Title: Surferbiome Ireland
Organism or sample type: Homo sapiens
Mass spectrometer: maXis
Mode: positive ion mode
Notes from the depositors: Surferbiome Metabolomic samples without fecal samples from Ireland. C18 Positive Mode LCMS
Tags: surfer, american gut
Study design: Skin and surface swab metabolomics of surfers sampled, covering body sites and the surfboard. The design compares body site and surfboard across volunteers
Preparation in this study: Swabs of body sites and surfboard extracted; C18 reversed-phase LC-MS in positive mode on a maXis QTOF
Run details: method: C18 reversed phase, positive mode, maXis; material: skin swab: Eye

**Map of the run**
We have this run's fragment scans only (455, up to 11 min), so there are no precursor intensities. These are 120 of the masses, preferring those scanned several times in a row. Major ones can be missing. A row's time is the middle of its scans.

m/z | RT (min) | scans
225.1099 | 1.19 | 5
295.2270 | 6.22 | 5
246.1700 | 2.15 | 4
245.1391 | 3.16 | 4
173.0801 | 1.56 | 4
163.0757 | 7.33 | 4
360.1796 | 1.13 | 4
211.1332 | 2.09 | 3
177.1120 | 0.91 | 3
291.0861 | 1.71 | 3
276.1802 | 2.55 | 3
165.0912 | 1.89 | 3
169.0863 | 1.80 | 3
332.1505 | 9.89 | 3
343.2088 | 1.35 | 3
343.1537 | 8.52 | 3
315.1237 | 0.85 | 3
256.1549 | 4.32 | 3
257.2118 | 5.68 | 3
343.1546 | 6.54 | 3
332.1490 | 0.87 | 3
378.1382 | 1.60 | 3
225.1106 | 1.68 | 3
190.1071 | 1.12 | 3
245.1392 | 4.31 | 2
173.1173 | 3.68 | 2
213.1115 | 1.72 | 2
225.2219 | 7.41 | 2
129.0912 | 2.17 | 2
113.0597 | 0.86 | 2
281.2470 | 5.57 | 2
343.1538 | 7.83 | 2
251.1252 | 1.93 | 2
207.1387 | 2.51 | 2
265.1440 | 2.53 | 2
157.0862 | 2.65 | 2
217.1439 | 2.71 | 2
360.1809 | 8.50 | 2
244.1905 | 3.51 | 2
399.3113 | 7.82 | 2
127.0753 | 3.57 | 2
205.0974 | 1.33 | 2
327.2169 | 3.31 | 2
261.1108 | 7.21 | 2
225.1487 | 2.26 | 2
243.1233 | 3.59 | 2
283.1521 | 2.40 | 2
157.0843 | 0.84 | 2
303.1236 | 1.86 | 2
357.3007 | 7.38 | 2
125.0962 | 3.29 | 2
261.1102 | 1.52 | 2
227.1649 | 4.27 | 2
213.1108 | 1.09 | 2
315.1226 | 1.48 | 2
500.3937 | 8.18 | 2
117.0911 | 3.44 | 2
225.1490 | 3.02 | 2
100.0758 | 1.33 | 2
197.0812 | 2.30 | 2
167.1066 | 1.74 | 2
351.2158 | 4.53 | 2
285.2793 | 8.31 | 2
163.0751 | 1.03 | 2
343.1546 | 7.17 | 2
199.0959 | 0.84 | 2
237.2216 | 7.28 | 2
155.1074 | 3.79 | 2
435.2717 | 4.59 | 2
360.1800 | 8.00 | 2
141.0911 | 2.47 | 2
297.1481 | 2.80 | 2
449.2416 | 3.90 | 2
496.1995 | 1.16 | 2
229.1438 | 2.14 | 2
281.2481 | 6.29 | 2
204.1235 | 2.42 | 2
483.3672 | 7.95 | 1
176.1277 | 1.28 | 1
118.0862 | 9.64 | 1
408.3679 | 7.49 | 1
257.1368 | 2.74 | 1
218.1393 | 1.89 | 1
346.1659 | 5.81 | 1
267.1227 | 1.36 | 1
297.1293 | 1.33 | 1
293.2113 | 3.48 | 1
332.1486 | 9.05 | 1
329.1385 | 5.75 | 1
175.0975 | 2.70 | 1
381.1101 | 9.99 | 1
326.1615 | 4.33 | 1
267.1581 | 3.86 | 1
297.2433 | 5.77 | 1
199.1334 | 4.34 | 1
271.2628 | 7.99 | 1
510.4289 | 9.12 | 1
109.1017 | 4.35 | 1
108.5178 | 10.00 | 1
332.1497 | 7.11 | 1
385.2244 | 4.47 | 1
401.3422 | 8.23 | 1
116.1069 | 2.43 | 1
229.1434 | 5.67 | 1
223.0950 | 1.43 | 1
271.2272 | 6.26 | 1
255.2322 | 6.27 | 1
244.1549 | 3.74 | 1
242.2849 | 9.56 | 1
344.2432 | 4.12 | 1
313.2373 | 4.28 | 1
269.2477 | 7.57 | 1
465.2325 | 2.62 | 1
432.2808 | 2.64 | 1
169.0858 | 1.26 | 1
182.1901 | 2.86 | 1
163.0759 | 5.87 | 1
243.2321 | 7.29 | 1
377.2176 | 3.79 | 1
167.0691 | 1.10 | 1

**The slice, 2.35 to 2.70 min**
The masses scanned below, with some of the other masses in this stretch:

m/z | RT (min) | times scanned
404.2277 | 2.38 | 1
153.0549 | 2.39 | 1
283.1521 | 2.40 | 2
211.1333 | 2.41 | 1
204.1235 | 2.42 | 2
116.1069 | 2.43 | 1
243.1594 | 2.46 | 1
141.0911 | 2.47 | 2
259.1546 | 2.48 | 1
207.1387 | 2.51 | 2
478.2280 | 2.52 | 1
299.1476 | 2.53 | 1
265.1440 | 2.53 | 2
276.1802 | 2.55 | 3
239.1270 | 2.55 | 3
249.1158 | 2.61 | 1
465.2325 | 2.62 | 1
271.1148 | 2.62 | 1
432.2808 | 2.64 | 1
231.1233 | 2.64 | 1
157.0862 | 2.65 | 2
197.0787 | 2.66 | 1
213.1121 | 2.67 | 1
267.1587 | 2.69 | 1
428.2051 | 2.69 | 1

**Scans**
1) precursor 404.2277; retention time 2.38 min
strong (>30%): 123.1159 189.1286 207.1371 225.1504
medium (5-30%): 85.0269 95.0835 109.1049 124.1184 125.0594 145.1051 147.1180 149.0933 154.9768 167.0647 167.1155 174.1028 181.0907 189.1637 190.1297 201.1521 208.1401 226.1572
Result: Best ion formula, uncertain: C19H34NO8+.
Peaks:
m/z 225.1504 C16H19N+•
m/z 207.1371 C13H19O2+
m/z 189.1637 C14H21+
m/z 189.1286 C13H17O+
m/z 125.0594 C7H9O2+
m/z 123.1159 C9H15+

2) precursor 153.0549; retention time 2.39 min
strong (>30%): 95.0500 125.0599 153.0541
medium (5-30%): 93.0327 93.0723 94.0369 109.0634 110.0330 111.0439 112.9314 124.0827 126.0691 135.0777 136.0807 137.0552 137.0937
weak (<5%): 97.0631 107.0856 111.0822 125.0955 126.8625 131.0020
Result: Likely formula C8H8O3 ([M+H]+, ion C8H9O3+). This scan alone may not settle the call.
Peaks:
m/z 153.0541 C8H9O3+ (precursor)
m/z 125.0599 C7H9O2+ (loss of CO)
m/z 111.0439 C6H7O2+ (loss of C2H2O)
m/z 95.0500 C6H7O+ (loss of C2H2O2)
m/z 93.0327 C6H5O+ (loss of C2H4O2)
Ranked candidates for C8H8O3 [M+H]+:
5-methoxy-4-oxocyclohexa-1,5-diene-1-carbaldehyde, COC1=CC(C=O)=CCC1=O (0.12)
Vanillin, COc1cc(C=O)ccc1O (0.04)
other (0.84)

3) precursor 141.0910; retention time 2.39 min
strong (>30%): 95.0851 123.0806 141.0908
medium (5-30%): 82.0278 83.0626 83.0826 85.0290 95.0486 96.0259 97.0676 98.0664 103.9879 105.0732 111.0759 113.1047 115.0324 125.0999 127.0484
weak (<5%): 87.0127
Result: The ion is C8H13O2+.

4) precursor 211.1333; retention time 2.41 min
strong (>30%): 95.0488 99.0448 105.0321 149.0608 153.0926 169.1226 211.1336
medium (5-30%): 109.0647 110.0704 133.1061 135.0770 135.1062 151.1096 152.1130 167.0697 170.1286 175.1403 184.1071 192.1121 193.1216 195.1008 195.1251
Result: The ion is C12H19O3+. This scan alone may not settle the call.

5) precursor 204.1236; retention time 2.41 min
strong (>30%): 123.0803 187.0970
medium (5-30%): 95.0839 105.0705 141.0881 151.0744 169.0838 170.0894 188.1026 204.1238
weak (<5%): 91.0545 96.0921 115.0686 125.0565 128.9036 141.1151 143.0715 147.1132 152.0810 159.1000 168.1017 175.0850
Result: Likely formula C9H14O4 ([M+NH4]+, ion C9H18NO4+). This scan alone may not settle the call.
Peaks:
m/z 204.1238 C9H18NO4+ (precursor)
m/z 187.0970 C9H15O4+ (loss of NH3)
m/z 151.0744 C9H11O2+ (loss of 2 H2O + NH3)
m/z 123.0803 C8H11O+
m/z 105.0705 C8H9+

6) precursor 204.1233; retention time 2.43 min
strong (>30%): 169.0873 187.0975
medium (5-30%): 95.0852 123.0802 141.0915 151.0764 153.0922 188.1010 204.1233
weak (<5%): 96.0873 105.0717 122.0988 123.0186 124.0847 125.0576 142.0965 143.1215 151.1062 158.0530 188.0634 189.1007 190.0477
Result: Likely formula C9H14O4 ([M+NH4]+, ion C9H18NO4+). This scan alone may not settle the call.
Peaks:
m/z 204.1233 C9H18NO4+ (precursor)
m/z 187.0975 C9H15O4+ (loss of NH3)
m/z 141.0915 C8H13O2+ (loss of CH5NO2)
m/z 123.0802 C8H11O+
m/z 95.0852 C7H11+
Ranked candidates for C9H14O4 [M+NH4]+:
5-(2-Methylpropyl)tetrahydro-2-oxo-3-furancarboxylic acid, CC(C)CC1CC(C(=O)O)C(=O)O1 (0.11)
5-Butyltetrahydro-2-oxo-3-furancarboxylic acid, CCCCC1CC(C(=O)O)C(=O)O1 (0.04)
3-(Carboxymethyl)-2,2-dimethylcyclobutanecarboxylic acid, CC1(C)C(CC(=O)O)CC1C(=O)O (0.03)
4-butyl-5-oxooxolane-2-carboxylic acid, CCCCC1CC(C(=O)O)OC1=O (0.03)
other (0.79)

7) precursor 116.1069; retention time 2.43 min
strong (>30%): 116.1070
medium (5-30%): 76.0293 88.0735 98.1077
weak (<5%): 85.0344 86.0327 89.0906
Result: Best ion formula, uncertain: C6H14NO+.

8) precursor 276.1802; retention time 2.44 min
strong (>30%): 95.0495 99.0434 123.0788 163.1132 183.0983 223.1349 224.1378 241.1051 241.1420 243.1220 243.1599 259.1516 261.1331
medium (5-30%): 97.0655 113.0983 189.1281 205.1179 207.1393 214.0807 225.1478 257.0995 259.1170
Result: Best ion formula, uncertain: C13H26NO5+. This scan alone may not settle the call.

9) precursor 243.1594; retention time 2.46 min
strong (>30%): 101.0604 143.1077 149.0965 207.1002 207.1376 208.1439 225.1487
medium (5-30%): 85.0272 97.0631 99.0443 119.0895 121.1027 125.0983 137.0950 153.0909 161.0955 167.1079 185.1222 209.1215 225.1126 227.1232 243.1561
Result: The ion is C13H23O4+. This scan alone may not settle the call.

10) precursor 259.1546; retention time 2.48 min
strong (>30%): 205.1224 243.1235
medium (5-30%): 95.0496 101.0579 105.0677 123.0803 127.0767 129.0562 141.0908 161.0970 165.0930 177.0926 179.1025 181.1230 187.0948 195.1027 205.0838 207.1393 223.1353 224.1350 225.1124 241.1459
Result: Best ion formula, uncertain: C13H23O5+.

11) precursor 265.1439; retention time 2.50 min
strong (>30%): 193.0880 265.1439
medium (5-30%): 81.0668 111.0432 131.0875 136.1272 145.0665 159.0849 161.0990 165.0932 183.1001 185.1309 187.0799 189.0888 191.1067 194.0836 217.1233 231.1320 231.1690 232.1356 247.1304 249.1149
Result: The ion is C15H21O4+. This scan alone may not settle the call. Much of the strong signal is not assigned to this ion.

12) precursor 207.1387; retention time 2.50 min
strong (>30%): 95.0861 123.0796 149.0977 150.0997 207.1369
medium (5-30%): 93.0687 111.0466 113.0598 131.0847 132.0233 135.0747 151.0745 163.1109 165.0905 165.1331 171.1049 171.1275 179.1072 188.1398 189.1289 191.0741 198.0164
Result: The ion is C13H19O2+. Much of the strong signal is not assigned to this ion.

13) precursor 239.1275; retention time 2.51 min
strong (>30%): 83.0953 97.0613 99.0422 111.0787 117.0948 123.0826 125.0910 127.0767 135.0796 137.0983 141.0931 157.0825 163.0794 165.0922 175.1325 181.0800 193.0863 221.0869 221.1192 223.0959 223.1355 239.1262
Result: Best ion formula, uncertain: C13H19O4+. Much of the strong signal is not assigned to this ion.

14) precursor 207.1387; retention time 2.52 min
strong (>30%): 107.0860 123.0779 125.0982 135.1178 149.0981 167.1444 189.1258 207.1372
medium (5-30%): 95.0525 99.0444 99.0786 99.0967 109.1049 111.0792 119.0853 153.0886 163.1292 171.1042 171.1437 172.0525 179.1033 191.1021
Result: The ion is C13H19O2+. Much of the strong signal is not assigned to this ion.

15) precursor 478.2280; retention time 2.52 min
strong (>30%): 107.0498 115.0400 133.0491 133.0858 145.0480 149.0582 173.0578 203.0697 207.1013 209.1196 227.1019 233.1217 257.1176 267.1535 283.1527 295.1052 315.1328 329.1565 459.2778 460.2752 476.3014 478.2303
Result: The ion is C21H36NO11+. This scan alone may not settle the call.

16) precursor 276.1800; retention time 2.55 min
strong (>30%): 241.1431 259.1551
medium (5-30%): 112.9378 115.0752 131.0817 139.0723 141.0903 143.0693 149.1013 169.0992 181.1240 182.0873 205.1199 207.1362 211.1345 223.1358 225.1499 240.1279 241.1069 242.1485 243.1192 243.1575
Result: Best ion formula, uncertain: C13H26NO5+. This scan alone may not settle the call.

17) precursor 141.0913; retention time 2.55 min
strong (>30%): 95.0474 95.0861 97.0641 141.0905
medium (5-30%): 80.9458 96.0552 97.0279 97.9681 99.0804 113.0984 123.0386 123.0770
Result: Likely formula C8H12O2 ([M+H]+, ion C8H13O2+).
Peaks:
m/z 141.0905 C8H13O2+ (precursor)
m/z 99.0804 C6H11O+ (loss of C2H2O)
m/z 97.0641 C6H9O+ (loss of C2H4O)
m/z 97.0279 C5H5O2+ (loss of C3H8)
m/z 95.0861 C7H11+ (loss of CH2O2)
Ranked candidates for C8H12O2 [M+H]+:
3-ethyl-2-hydroxy-4-methylcyclopent-2-en-1-one, CCC1=C(O)C(=O)CC1C (0.08)
4-oxo-oct-2-enal, CCCCC(=O)C=CC=O (0.04)
other (0.88)

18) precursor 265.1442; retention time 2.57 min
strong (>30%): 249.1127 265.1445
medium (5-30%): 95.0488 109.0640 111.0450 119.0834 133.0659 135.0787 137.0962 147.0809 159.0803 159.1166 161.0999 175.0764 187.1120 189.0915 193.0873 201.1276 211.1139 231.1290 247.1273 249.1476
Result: Likely formula C15H20O4 ([M+H]+, ion C15H21O4+).
Peaks:
m/z 265.1445 C15H21O4+ (precursor)
m/z 249.1127 C14H17O4+ (loss of CH4)
m/z 201.1276 C14H17O+ (loss of CH2O2 + H2O)
m/z 189.0915 C12H13O2+ (loss of C3H8O2)
m/z 187.1120 C13H15O+ (loss of C2H6O3)
m/z 175.0764 C11H11O2+ (loss of C4H10O2)
m/z 159.1166 C12H15+
m/z 159.0803 C11H11O+
m/z 147.0809 C10H11O+
m/z 137.0962 C9H13O+
m/z 111.0450 C6H7O2+
m/z 109.0640 C7H9O+
m/z 95.0488 C6H7O+
Ranked candidates for C15H20O4 [M+H]+:
Michelenolide, C=C1C(=O)OC2C1CCC1(C)OC1CCC1(C)OC21 (0.04)
CC1=C2CC3OC3(C)CCC3OC3(C)CC2OC1=O (0.04)
Coronopilin, C=C1C(=O)OC2C1CCC(C)C1(O)CCC(=O)C21C (0.03)
other (0.89)

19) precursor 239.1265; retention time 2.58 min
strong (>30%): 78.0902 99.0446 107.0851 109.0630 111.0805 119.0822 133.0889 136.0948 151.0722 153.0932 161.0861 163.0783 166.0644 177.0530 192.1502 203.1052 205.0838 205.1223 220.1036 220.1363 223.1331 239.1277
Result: The ion is C13H19O4+. This scan alone may not settle the call. Much of the strong signal is not assigned to this ion.

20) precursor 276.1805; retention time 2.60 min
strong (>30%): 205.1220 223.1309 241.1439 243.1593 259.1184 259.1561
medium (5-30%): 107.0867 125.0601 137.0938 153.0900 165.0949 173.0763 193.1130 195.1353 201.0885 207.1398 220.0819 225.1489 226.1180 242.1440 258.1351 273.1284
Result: Best ion formula, uncertain: C13H26NO5+. This scan alone may not settle the call.

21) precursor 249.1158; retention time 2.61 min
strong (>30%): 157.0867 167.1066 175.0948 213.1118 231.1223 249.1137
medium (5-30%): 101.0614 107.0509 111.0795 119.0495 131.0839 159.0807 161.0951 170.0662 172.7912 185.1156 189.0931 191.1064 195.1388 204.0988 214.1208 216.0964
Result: Neutral losses: C2H4O2 to 189.0931. Low-mass fragments fit 157.0867 C8H13O3+. No formula scored well. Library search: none.

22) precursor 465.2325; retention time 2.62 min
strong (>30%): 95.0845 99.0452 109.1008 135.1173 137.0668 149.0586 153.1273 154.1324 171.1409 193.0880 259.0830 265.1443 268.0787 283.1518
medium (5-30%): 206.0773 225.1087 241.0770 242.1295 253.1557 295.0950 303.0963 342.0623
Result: Low-mass fragments fit 135.1173 C10H15+, 109.1008 C8H13+. No formula scored well. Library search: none.

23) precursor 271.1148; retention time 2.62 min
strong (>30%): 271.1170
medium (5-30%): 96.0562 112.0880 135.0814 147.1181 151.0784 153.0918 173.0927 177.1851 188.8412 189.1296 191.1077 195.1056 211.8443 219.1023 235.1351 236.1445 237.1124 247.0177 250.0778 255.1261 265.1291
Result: Best ion formula, uncertain: C11H20NaO6+. Another ion of the same compound would help confirm this. Much of the strong signal is not assigned to this ion.

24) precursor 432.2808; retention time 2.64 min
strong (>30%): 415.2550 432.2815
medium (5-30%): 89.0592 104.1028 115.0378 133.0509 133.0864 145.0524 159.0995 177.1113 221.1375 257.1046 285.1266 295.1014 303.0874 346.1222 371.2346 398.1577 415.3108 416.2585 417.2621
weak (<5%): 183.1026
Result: Likely Nonaethylene glycol, OCCOCCOCCOCCOCCOCCOCCOCCOCCO (C18H38O10, [M+NH4]+). Likely class: Organooxygen compounds. This scan alone may not settle the call.
Peaks:
m/z 432.2815 C18H42NO10+ (precursor)
m/z 415.2550 C18H39O10+ (loss of NH3)
m/z 221.1375 C10H21O5+ (piece *CCOCCOCCOCCOCCO)
m/z 183.1026 C10H15O3+
m/z 177.1113 C8H17O4+ (piece *CCOCCOCCOCCO)
m/z 133.0864 C6H13O3+ (piece *CCOCCOCCO)
m/z 89.0592 C4H9O2+ (piece *CCOCCO)
Ranked candidates for C18H38O10 [M+NH4]+:
Nonaethylene glycol, OCCOCCOCCOCCOCCOCCOCCOCCOCCO (0.77)
other (0.23)

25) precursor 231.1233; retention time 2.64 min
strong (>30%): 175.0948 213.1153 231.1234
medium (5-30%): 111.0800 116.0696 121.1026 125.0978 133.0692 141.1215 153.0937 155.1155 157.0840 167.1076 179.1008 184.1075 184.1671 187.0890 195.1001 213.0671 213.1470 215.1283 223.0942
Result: Neutral losses: CH2O2 + H2O to 167.1076. Low-mass fragments fit 167.1076 C10H15O2+. No formula scored well. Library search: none.

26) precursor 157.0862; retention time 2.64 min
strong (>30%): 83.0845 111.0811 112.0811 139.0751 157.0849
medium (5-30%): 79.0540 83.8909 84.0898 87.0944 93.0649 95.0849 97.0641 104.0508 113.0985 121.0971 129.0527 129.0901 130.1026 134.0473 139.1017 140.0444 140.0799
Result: The ion is C8H13O3+. This scan alone may not settle the call.
Peaks:
m/z 157.0849 C8H13O3+ (precursor)
m/z 139.0751 C8H11O2+ (loss of H2O)
m/z 129.0901 C7H13O2+ (loss of CO)
m/z 111.0811 C7H11O+ (loss of CH2O2)
m/z 97.0641 C6H9O+ (loss of C2H4O2)
m/z 95.0849 C7H11+ (loss of CH2O3)
m/z 83.0845 C6H11+ (loss of C2H2O3)
m/z 79.0540 C6H7+ (loss of C2H6O3)
Ranked candidates for C8H12O3 [M+H]+:
5-ethyl-5-hydroxy-3,4-dimethylfuran-2-one, CCC1(O)OC(=O)C(C)=C1C (0.04)
1,4-dimethyl-6,8-dioxabicyclo[3.2.1]octan-7-one, CC1CCC2(C)OC1OC2=O (0.04)
4-[(E)-pent-1-enyl]-1,3-dioxolan-2-one, CCCC=CC1COC(=O)O1 (0.04)
4-hydroxy-5-methyl-2-propyl-3(2H)-furanone, CCCC1OC(C)=C(O)C1=O (0.03)
other (0.85)

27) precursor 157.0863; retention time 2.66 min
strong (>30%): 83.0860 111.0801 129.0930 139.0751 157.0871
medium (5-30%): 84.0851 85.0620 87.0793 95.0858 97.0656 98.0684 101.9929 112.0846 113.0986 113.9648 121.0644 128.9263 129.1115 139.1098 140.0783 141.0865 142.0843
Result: The ion is C8H13O3+. This scan alone may not settle the call.
Peaks:
m/z 157.0871 C8H13O3+ (precursor)
m/z 139.0751 C8H11O2+ (loss of H2O)
m/z 121.0644 C8H9O+ (loss of 2 H2O)
m/z 111.0801 C7H11O+ (loss of CH2O2)
m/z 97.0656 C6H9O+ (loss of C2H4O2)
m/z 95.0858 C7H11+ (loss of CH2O3)
m/z 83.0860 C6H11+ (loss of C2H2O3)
Ranked candidates:
Suberic acid, O=C(O)CCCCCCC(=O)O as [M+H-H2O]+ (0.12)
3,3,5-trimethyloxane-2,6-dione, CC1CC(C)(C)C(=O)OC1=O as [M+H]+ (0.06)
3,3,5,5-tetramethyloxolane-2,4-dione, CC1(C)OC(=O)C(C)(C)C1=O as [M+H]+ (0.04)
other (0.78)

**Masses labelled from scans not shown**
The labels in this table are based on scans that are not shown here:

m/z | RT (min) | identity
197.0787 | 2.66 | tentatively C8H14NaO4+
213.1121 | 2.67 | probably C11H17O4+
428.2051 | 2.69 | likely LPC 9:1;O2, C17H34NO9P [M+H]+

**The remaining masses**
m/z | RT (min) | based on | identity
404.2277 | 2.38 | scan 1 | tentatively C19H34NO8+
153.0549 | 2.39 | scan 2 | probably C8H8O3 [M+H]+
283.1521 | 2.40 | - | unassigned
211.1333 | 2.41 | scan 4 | probably C12H19O3+
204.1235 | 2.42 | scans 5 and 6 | probably C9H14O4 [M+NH4]+
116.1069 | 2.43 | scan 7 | tentatively C6H14NO+
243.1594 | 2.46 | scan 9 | probably C13H23O4+
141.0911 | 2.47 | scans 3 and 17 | probably C8H12O2 [M+H]+
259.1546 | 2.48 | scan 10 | tentatively C13H23O5+
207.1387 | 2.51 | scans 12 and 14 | probably C13H19O2+ (the spectrum may be mixed)
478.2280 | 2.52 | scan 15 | probably C21H36NO11+
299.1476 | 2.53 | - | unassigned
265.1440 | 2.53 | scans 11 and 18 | probably C15H20O4 [M+H]+
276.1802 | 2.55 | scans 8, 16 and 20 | tentatively C13H26NO5+
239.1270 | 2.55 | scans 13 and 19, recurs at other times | tentatively C13H19O4+ (the spectrum may be mixed) (perhaps background, or a peak's tail)
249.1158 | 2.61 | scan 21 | unassigned
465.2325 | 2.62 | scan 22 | unassigned
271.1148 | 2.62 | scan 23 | tentatively C11H20NaO6+ (the spectrum may be mixed)
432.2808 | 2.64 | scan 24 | likely Nonaethylene glycol, C18H38O10 [M+NH4]+, usually a lab contaminant
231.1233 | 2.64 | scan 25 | unassigned
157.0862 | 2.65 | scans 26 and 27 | probably C8H13O3+
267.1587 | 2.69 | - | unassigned